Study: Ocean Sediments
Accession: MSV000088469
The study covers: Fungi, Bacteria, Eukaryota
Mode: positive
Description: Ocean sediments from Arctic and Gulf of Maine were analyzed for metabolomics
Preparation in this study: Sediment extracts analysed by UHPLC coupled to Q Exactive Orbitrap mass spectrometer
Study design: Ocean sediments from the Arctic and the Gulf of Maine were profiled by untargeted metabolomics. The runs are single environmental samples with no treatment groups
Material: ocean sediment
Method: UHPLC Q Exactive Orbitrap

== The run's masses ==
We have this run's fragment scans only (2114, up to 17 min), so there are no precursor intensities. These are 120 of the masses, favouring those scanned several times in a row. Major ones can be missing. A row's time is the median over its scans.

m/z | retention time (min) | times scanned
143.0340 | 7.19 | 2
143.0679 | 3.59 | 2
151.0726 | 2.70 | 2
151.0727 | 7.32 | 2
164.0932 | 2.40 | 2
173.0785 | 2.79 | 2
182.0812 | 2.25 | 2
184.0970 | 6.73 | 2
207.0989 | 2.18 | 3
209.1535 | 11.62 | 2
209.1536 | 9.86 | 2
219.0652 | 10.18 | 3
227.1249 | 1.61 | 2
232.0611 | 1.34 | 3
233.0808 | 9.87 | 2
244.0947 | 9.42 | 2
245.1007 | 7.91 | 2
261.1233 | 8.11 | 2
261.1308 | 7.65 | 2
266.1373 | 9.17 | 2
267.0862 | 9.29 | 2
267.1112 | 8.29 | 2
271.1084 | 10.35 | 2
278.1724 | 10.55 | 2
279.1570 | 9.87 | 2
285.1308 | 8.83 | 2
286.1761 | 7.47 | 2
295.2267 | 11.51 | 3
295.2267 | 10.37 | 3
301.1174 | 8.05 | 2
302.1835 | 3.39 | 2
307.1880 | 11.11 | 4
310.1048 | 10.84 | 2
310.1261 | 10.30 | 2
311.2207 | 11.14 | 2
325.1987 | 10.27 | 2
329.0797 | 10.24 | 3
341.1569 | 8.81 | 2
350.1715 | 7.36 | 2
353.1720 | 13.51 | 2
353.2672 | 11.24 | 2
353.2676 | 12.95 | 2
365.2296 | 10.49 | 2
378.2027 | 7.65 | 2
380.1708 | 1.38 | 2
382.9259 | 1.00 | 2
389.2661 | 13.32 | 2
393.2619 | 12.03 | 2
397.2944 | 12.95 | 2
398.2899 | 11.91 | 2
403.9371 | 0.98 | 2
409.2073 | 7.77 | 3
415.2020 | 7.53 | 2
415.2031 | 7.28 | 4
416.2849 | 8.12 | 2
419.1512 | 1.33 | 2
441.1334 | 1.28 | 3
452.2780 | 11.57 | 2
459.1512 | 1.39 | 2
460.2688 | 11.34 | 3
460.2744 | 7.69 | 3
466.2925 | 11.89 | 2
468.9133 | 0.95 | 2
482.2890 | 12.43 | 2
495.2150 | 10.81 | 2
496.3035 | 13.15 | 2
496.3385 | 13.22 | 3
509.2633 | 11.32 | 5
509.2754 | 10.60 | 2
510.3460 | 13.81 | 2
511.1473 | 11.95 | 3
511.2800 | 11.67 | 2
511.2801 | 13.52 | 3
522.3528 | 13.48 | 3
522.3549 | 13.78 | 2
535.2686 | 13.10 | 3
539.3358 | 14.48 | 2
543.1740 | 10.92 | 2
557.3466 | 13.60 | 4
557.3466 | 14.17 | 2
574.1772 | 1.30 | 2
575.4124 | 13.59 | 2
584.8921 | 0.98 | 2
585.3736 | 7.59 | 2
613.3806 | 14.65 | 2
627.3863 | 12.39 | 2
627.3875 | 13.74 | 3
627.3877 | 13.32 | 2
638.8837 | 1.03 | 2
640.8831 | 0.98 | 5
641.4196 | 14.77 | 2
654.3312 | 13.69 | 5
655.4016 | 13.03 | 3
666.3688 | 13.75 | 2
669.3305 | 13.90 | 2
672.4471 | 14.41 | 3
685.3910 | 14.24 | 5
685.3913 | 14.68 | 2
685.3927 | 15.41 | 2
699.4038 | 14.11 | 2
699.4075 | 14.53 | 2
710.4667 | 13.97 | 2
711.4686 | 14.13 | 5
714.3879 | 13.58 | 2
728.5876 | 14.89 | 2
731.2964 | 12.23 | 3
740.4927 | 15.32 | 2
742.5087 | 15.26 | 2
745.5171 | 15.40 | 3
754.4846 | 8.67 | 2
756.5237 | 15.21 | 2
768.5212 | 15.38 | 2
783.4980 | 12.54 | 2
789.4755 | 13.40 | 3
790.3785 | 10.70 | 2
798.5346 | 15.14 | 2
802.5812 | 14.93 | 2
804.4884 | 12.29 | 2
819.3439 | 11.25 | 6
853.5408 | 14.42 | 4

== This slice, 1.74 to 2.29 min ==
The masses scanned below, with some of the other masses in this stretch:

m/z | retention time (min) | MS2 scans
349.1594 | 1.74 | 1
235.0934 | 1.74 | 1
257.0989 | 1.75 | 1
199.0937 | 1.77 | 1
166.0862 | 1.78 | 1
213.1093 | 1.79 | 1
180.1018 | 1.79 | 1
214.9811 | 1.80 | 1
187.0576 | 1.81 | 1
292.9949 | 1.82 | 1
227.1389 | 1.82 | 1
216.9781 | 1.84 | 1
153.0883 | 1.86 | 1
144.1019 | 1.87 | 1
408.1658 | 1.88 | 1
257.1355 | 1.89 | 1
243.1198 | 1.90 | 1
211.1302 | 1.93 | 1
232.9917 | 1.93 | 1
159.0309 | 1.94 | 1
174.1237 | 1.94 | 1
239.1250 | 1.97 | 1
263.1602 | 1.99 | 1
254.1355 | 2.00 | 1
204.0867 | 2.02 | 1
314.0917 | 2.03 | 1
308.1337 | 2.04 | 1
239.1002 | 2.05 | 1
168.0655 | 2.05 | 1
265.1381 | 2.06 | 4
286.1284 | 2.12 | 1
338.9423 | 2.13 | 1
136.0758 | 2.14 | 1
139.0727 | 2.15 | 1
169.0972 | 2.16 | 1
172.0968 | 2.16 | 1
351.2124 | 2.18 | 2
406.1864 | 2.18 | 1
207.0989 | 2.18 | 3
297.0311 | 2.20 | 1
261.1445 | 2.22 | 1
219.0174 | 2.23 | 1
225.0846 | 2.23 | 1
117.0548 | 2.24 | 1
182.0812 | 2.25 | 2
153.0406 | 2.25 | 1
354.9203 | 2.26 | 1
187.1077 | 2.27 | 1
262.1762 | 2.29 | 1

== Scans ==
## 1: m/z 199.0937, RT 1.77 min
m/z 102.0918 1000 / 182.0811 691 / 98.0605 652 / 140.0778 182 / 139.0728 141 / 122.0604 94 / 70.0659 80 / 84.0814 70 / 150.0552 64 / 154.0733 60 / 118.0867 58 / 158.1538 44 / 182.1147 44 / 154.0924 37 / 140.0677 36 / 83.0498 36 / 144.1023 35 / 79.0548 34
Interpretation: Tentative composition C6H11N6O2+. This scan alone may not settle the call. Much of the strong signal is not assigned to this ion.

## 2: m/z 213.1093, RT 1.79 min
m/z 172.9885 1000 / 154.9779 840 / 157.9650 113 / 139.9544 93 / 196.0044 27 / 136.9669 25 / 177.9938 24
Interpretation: Tentative composition C7H13N6O2+. This scan alone may not settle the call. Much of the strong signal is not assigned to this ion.

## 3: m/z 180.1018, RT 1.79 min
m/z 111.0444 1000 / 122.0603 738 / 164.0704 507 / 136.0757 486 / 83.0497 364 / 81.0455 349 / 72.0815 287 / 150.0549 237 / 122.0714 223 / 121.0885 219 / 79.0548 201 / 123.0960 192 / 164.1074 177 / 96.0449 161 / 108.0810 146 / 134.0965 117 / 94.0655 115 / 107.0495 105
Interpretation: Ion C10H14NO2+, likely [M+H]+ of C10H13NO2; structure open.
Peak assignments:
- 72.0815 C4H10N+
- 79.0548 C6H7+
- 83.0497 C5H7O+
- 94.0655 C6H8N+
- 96.0449 C5H6NO+
- 107.0495 C7H7O+
- 108.0810 C7H10N+
- 111.0444 C6H7O2+
- 121.0885 C8H11N+•
- 122.0603 C7H8NO+
- 134.0965 C9H12N+
- 136.0757 C8H10NO+
- 150.0549 C8H8NO2+
- 164.0704 C9H10NO2+

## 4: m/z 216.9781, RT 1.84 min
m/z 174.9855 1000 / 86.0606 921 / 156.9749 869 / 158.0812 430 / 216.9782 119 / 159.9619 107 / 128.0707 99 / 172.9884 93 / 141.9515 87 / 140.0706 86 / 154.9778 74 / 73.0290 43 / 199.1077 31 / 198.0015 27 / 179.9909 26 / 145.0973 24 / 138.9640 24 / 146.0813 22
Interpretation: Formula: undetermined. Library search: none.

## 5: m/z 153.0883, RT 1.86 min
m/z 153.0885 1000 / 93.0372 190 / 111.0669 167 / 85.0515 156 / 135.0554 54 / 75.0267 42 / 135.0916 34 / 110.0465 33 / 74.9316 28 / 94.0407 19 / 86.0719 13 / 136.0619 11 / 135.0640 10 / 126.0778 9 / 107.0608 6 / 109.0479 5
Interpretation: Ion formula C5H9N6+; adduct and structure open.
Peak assignments:
- 86.0719 C3H8N3+
- 111.0669 C4H7N4+
- 136.0619 C5H6N5+
- 153.0885 C5H9N6+ precursor
Candidates for C5H8N6 [M+H]+, with the chance of each:
- 0.07 6-(ethylideneamino)-1,3,5-triazine-2,4-diamine, CC=Nc1nc(N)nc(N)n1
- 0.06 6-(aziridin-1-yl)-1,3,5-triazine-2,4-diamine, Nc1nc(N)nc(N2CC2)n1
- 0.05 4-imino-7,8-dihydro-6H-imidazo[1,2-a][1,3,5]triazin-2-amine, N=c1nc(N)nc2n1CCN2
- 0.82 other

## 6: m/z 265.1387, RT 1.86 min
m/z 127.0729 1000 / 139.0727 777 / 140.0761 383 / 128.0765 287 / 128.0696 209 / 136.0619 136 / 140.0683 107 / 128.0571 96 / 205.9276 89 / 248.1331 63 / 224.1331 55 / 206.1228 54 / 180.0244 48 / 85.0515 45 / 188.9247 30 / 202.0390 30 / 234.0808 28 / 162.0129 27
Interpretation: Tentatively Nc1nc(N)nc(NCNc2nc(N)nc(N)n2)n1 (C7H12N12, [M+H]+).
Candidates for C7H12N12 [M+H]+, with the chance of each:
- 0.62 Nc1nc(N)nc(NCNc2nc(N)nc(N)n2)n1
- 0.38 other

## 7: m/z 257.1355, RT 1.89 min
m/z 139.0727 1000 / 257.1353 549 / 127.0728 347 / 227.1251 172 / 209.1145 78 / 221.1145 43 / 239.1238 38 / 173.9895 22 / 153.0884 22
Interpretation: Tentative composition C9H17N6O3+.
Peak assignments:
- 209.1145 C8H13N6O+
- 221.1145 C9H13N6O+
- 227.1251 C8H15N6O2+
- 257.1353 C9H17N6O3+ precursor

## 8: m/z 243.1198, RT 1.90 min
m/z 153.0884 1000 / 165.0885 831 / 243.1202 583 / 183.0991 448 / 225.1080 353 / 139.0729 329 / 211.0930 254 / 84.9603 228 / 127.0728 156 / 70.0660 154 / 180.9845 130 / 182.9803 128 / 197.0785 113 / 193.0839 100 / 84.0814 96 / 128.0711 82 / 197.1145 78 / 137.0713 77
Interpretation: Mass differences fit CH4O to 211.0930, C2H6O to 197.0785, C2H4O2 to 183.0991. Formula: undetermined. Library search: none.

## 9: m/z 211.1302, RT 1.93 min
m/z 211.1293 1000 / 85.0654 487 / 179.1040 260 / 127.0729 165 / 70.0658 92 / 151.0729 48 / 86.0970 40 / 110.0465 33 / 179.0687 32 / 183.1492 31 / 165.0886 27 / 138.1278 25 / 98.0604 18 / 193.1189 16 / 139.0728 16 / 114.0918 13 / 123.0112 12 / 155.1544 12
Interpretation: Mass differences fit CH4O to 179.1040. By mass alone: 138.1278 C9H16N+, 85.0654 C5H9O+. Formula: undetermined. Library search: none.

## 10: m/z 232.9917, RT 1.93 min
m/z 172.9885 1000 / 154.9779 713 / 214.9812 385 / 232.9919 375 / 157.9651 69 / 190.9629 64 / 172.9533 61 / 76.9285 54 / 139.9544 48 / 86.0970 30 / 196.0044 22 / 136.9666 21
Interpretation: Reads as inorganic or metal-containing ion.

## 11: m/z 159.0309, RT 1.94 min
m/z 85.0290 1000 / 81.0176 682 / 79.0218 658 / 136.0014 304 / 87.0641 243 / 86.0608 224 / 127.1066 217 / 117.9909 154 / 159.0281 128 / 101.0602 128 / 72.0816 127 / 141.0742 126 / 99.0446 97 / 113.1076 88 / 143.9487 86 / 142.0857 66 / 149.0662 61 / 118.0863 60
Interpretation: By mass alone: 99.0446 C5H7O2+, 85.0290 C4H5O2+. Formula: undetermined. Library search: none.

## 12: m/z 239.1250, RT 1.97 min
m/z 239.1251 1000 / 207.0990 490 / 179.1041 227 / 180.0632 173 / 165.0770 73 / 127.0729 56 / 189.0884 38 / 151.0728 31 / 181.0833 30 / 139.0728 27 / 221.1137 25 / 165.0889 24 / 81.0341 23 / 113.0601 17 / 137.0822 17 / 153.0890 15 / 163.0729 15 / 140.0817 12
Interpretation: Tentative composition C9H15N6O2+.
Peak assignments:
- 81.0341 C5H5O+
- 165.0770 C7H9N4O+
- 165.0889 C6H9N6+
- 179.1041 C7H11N6+
- 181.0833 C6H9N6O+
- 189.0884 C8H9N6+
- 207.0990 C8H11N6O+
- 239.1251 C9H15N6O2+ precursor

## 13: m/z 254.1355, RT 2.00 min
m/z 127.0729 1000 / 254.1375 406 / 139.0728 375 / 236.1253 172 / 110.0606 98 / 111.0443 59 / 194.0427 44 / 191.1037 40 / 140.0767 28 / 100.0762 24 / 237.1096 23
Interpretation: Mass differences fit H2O to 236.1253. Formula candidates: C11H21NNaO4+ 0.12. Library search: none.

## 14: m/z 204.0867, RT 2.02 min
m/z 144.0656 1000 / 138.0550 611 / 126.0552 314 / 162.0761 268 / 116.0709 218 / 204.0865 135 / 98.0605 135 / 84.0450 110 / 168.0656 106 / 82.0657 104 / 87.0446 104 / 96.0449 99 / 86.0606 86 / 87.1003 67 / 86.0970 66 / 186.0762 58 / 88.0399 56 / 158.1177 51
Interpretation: Ion C8H14NO5+, likely [M+H]+ of C8H13NO5; structure open.
Peak assignments:
- 82.0657 C5H8N+
- 84.0450 C4H6NO+
- 86.0606 C4H8NO+
- 86.0970 C5H12N+
- 87.0446 C4H7O2+
- 88.0399 C3H6NO2+
- 96.0449 C5H6NO+
- 98.0605 C5H8NO+
- 116.0709 C5H10NO2+
- 126.0552 C6H8NO2+
- 138.0550 C7H8NO2+
- 144.0656 C6H10NO3+
- 162.0761 C6H12NO4+
- 168.0656 C8H10NO3+
- 186.0762 C8H12NO4+
- 204.0865 C8H14NO5+ precursor
Candidates for C8H13NO5 [M+H]+, with the chance of each:
- 0.11 N2-Acetyl-aminoadipate, CC(=O)NC(CCCC(=O)O)C(=O)O
- 0.89 other

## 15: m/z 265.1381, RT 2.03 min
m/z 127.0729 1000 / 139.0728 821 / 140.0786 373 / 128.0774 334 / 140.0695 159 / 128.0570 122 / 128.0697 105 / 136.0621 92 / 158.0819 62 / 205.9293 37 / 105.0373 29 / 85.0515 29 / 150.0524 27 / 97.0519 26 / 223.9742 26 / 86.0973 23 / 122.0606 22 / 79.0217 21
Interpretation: Tentatively Nc1nc(N)nc(NCNc2nc(N)nc(N)n2)n1 or a related isomer (C7H12N12, [M+H]+).
Candidates for C7H12N12 [M+H]+, with the chance of each:
- 0.36 Nc1nc(N)nc(NCNc2nc(N)nc(N)n2)n1
- 0.64 other

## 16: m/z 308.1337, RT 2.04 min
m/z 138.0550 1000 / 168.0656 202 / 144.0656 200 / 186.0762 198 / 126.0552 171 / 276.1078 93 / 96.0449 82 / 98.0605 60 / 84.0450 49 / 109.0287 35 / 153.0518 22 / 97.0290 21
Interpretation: Tentatively COC1OC(CO)C(O)C(OC(C)C(=O)O)C1NC(C)=O or a related isomer (C12H21NO8, [M+H]+).
Peak assignments:
- 84.0450 C4H6NO+
- 96.0449 C5H6NO+
- 98.0605 C5H8NO+
- 126.0552 C6H8NO2+
- 138.0550 C7H8NO2+
- 144.0656 C6H10NO3+
- 168.0656 C8H10NO3+
- 186.0762 C8H12NO4+
- 276.1078 C11H18NO7+
Candidates for C12H21NO8 [M+H]+, with the chance of each:
- 0.45 COC1OC(CO)C(O)C(OC(C)C(=O)O)C1NC(C)=O
- 0.55 other

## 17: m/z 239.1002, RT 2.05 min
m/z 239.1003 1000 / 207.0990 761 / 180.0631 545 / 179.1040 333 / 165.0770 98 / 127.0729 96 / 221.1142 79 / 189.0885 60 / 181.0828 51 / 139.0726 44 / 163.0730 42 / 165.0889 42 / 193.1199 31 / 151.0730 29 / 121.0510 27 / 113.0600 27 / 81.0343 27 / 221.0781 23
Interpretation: Ion C9H16N2NaO4+, likely [M+Na]+ of C9H16N2O4; structure open.

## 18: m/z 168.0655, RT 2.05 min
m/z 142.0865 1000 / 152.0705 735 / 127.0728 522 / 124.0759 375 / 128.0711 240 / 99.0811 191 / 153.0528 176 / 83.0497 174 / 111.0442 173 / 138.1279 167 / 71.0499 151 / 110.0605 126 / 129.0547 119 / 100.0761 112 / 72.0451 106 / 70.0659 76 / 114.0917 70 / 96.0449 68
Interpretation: Ion formula C8H10NO3+; adduct and structure open.

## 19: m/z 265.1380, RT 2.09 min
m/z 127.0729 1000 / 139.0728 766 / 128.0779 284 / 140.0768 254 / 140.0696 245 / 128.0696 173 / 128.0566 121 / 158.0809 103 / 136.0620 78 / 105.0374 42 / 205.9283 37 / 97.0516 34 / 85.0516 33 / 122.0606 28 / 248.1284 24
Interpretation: Tentatively Nc1nc(N)nc(NCNc2nc(N)nc(N)n2)n1 (C7H12N12, [M+H]+).
Candidates for C7H12N12 [M+H]+, with the chance of each:
- 0.62 Nc1nc(N)nc(NCNc2nc(N)nc(N)n2)n1
- 0.38 other

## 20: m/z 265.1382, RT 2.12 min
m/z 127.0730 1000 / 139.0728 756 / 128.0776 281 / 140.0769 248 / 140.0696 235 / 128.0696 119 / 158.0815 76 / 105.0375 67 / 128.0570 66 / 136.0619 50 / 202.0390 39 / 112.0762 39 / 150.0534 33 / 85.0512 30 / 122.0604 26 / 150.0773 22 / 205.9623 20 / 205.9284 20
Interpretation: Tentatively Nc1nc(N)nc(NCNc2nc(N)nc(N)n2)n1 or a related isomer (C7H12N12, [M+H]+).
Candidates for C7H12N12 [M+H]+, with the chance of each:
- 0.36 Nc1nc(N)nc(NCNc2nc(N)nc(N)n2)n1
- 0.64 other

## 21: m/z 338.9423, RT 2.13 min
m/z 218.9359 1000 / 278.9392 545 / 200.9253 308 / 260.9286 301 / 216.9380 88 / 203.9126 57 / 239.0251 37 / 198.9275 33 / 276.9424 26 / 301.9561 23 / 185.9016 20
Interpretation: Reads as inorganic or metal-containing ion.

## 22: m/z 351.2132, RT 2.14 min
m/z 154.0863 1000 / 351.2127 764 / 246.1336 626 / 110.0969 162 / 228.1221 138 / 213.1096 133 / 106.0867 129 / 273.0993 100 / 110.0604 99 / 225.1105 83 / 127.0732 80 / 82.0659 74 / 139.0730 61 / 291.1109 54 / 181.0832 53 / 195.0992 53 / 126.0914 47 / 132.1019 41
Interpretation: By mass alone: 110.0969 C7H12N+, 110.0604 C6H8NO+, 106.0867 C4H12NO2+, 82.0659 C5H8N+. Formula candidates: C15H31N2O7+ 0.09. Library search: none.

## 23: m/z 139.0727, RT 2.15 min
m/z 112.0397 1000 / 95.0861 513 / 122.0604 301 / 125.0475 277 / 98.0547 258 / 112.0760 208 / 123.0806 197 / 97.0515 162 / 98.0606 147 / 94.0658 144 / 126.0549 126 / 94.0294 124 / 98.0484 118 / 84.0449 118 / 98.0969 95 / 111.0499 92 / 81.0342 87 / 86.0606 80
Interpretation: Tentative composition C4H7N6+. This spectrum alone may not be enough to confirm it. Much of the strong signal is not assigned to this ion.

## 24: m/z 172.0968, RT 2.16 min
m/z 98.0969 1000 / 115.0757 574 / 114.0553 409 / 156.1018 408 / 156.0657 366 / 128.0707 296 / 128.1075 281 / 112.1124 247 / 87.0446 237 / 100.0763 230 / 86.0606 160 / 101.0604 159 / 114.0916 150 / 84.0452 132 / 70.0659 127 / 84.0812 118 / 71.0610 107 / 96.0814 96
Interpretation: Ion C8H14NO3+, likely [M+H]+ of C8H13NO3; structure open.
Peak assignments:
- 70.0659 C4H8N+
- 84.0452 C4H6NO+
- 84.0812 C5H10N+
- 86.0606 C4H8NO+
- 87.0446 C4H7O2+
- 96.0814 C6H10N+
- 98.0969 C6H12N+
- 100.0763 C5H10NO+
- 101.0604 C5H9O2+
- 114.0553 C5H8NO2+
- 114.0916 C6H12NO+
- 115.0757 C6H11O2+
- 128.0707 C6H10NO2+
- 128.1075 C7H14NO+
- 156.0657 C7H10NO3+

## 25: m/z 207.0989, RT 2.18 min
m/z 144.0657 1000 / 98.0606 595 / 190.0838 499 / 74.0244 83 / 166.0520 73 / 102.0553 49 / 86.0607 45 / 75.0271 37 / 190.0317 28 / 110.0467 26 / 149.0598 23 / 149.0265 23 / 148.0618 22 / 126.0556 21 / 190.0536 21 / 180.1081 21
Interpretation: By mass alone: 144.0657 C6H10NO3+, 98.0606 C5H8NO+. Formula: undetermined. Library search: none.

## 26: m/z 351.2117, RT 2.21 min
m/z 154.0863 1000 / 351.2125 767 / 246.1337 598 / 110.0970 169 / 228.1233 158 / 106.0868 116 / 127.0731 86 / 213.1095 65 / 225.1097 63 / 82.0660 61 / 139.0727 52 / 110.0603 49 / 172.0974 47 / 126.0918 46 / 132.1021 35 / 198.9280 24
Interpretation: By mass alone: 154.0863 C8H12NO2+, 110.0970 C7H12N+, 106.0868 C4H12NO2+. Formula candidates: C15H31N2O7+ 0.08. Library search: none.

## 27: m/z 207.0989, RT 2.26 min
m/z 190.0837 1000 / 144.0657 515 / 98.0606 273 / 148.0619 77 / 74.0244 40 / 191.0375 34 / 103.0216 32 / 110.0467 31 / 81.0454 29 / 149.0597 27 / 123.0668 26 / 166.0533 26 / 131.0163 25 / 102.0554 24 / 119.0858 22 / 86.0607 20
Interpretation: By mass alone: 148.0619 C6H6N5+, 144.0657 C6H10NO3+, 98.0606 C5H8NO+. Formula: undetermined. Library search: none.

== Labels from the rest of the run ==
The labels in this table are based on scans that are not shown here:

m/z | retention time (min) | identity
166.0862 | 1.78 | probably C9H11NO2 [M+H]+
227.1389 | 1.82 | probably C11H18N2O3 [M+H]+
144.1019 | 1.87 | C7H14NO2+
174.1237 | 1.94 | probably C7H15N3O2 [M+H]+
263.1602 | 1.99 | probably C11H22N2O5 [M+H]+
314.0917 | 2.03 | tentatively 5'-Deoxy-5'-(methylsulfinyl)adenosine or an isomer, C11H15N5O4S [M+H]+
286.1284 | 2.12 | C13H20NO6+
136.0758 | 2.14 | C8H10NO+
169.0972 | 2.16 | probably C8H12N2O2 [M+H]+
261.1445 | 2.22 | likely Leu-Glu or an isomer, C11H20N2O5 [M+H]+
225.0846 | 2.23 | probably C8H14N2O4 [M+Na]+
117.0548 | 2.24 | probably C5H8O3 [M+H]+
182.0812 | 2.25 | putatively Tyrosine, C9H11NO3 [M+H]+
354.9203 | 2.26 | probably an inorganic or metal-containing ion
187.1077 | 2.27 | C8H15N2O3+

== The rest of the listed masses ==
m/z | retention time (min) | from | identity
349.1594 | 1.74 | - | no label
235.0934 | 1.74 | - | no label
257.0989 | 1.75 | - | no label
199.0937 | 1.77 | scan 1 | tentatively C6H11N6O2+ (the spectrum may be mixed)
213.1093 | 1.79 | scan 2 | tentatively C7H13N6O2+ (the spectrum may be mixed)
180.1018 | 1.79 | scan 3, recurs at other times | probably C10H13NO2 [M+H]+ (perhaps background, or a peak's tail)
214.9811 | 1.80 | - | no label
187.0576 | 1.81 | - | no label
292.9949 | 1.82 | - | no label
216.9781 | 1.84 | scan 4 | no label
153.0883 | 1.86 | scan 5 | C5H9N6+
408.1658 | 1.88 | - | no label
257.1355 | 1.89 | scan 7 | tentatively C9H17N6O3+
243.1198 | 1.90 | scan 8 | no label
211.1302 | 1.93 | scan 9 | no label
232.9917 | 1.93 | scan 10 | probably an inorganic or metal-containing ion
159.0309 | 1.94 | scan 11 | no label
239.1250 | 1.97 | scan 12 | tentatively C9H15N6O2+
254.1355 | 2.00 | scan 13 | no label
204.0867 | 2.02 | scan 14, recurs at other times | probably C8H13NO5 [M+H]+ (perhaps background, or a peak's tail)
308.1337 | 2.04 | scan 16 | tentatively COC1OC(CO)C(O)C(OC(C)C(=O)O)C1NC(C)=O or an isomer, C12H21NO8 [M+H]+
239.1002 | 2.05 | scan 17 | probably C9H16N2O4 [M+Na]+
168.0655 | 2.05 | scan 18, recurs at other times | probably C8H10NO3+ (perhaps background, or a peak's tail)
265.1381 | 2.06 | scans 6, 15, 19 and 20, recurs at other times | tentatively Nc1nc(N)nc(NCNc2nc(N)nc(N)n2)n1, C7H12N12 [M+H]+, usually a lab contaminant (perhaps background, or a peak's tail)
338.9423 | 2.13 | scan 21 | probably an inorganic or metal-containing ion
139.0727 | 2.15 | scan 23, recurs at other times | tentatively C4H7N6+ (the spectrum may be mixed) (perhaps background, or a peak's tail)
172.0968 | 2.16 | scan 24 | probably C8H13NO3 [M+H]+
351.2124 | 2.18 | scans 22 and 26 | no label
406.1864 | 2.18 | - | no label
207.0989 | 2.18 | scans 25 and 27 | no label
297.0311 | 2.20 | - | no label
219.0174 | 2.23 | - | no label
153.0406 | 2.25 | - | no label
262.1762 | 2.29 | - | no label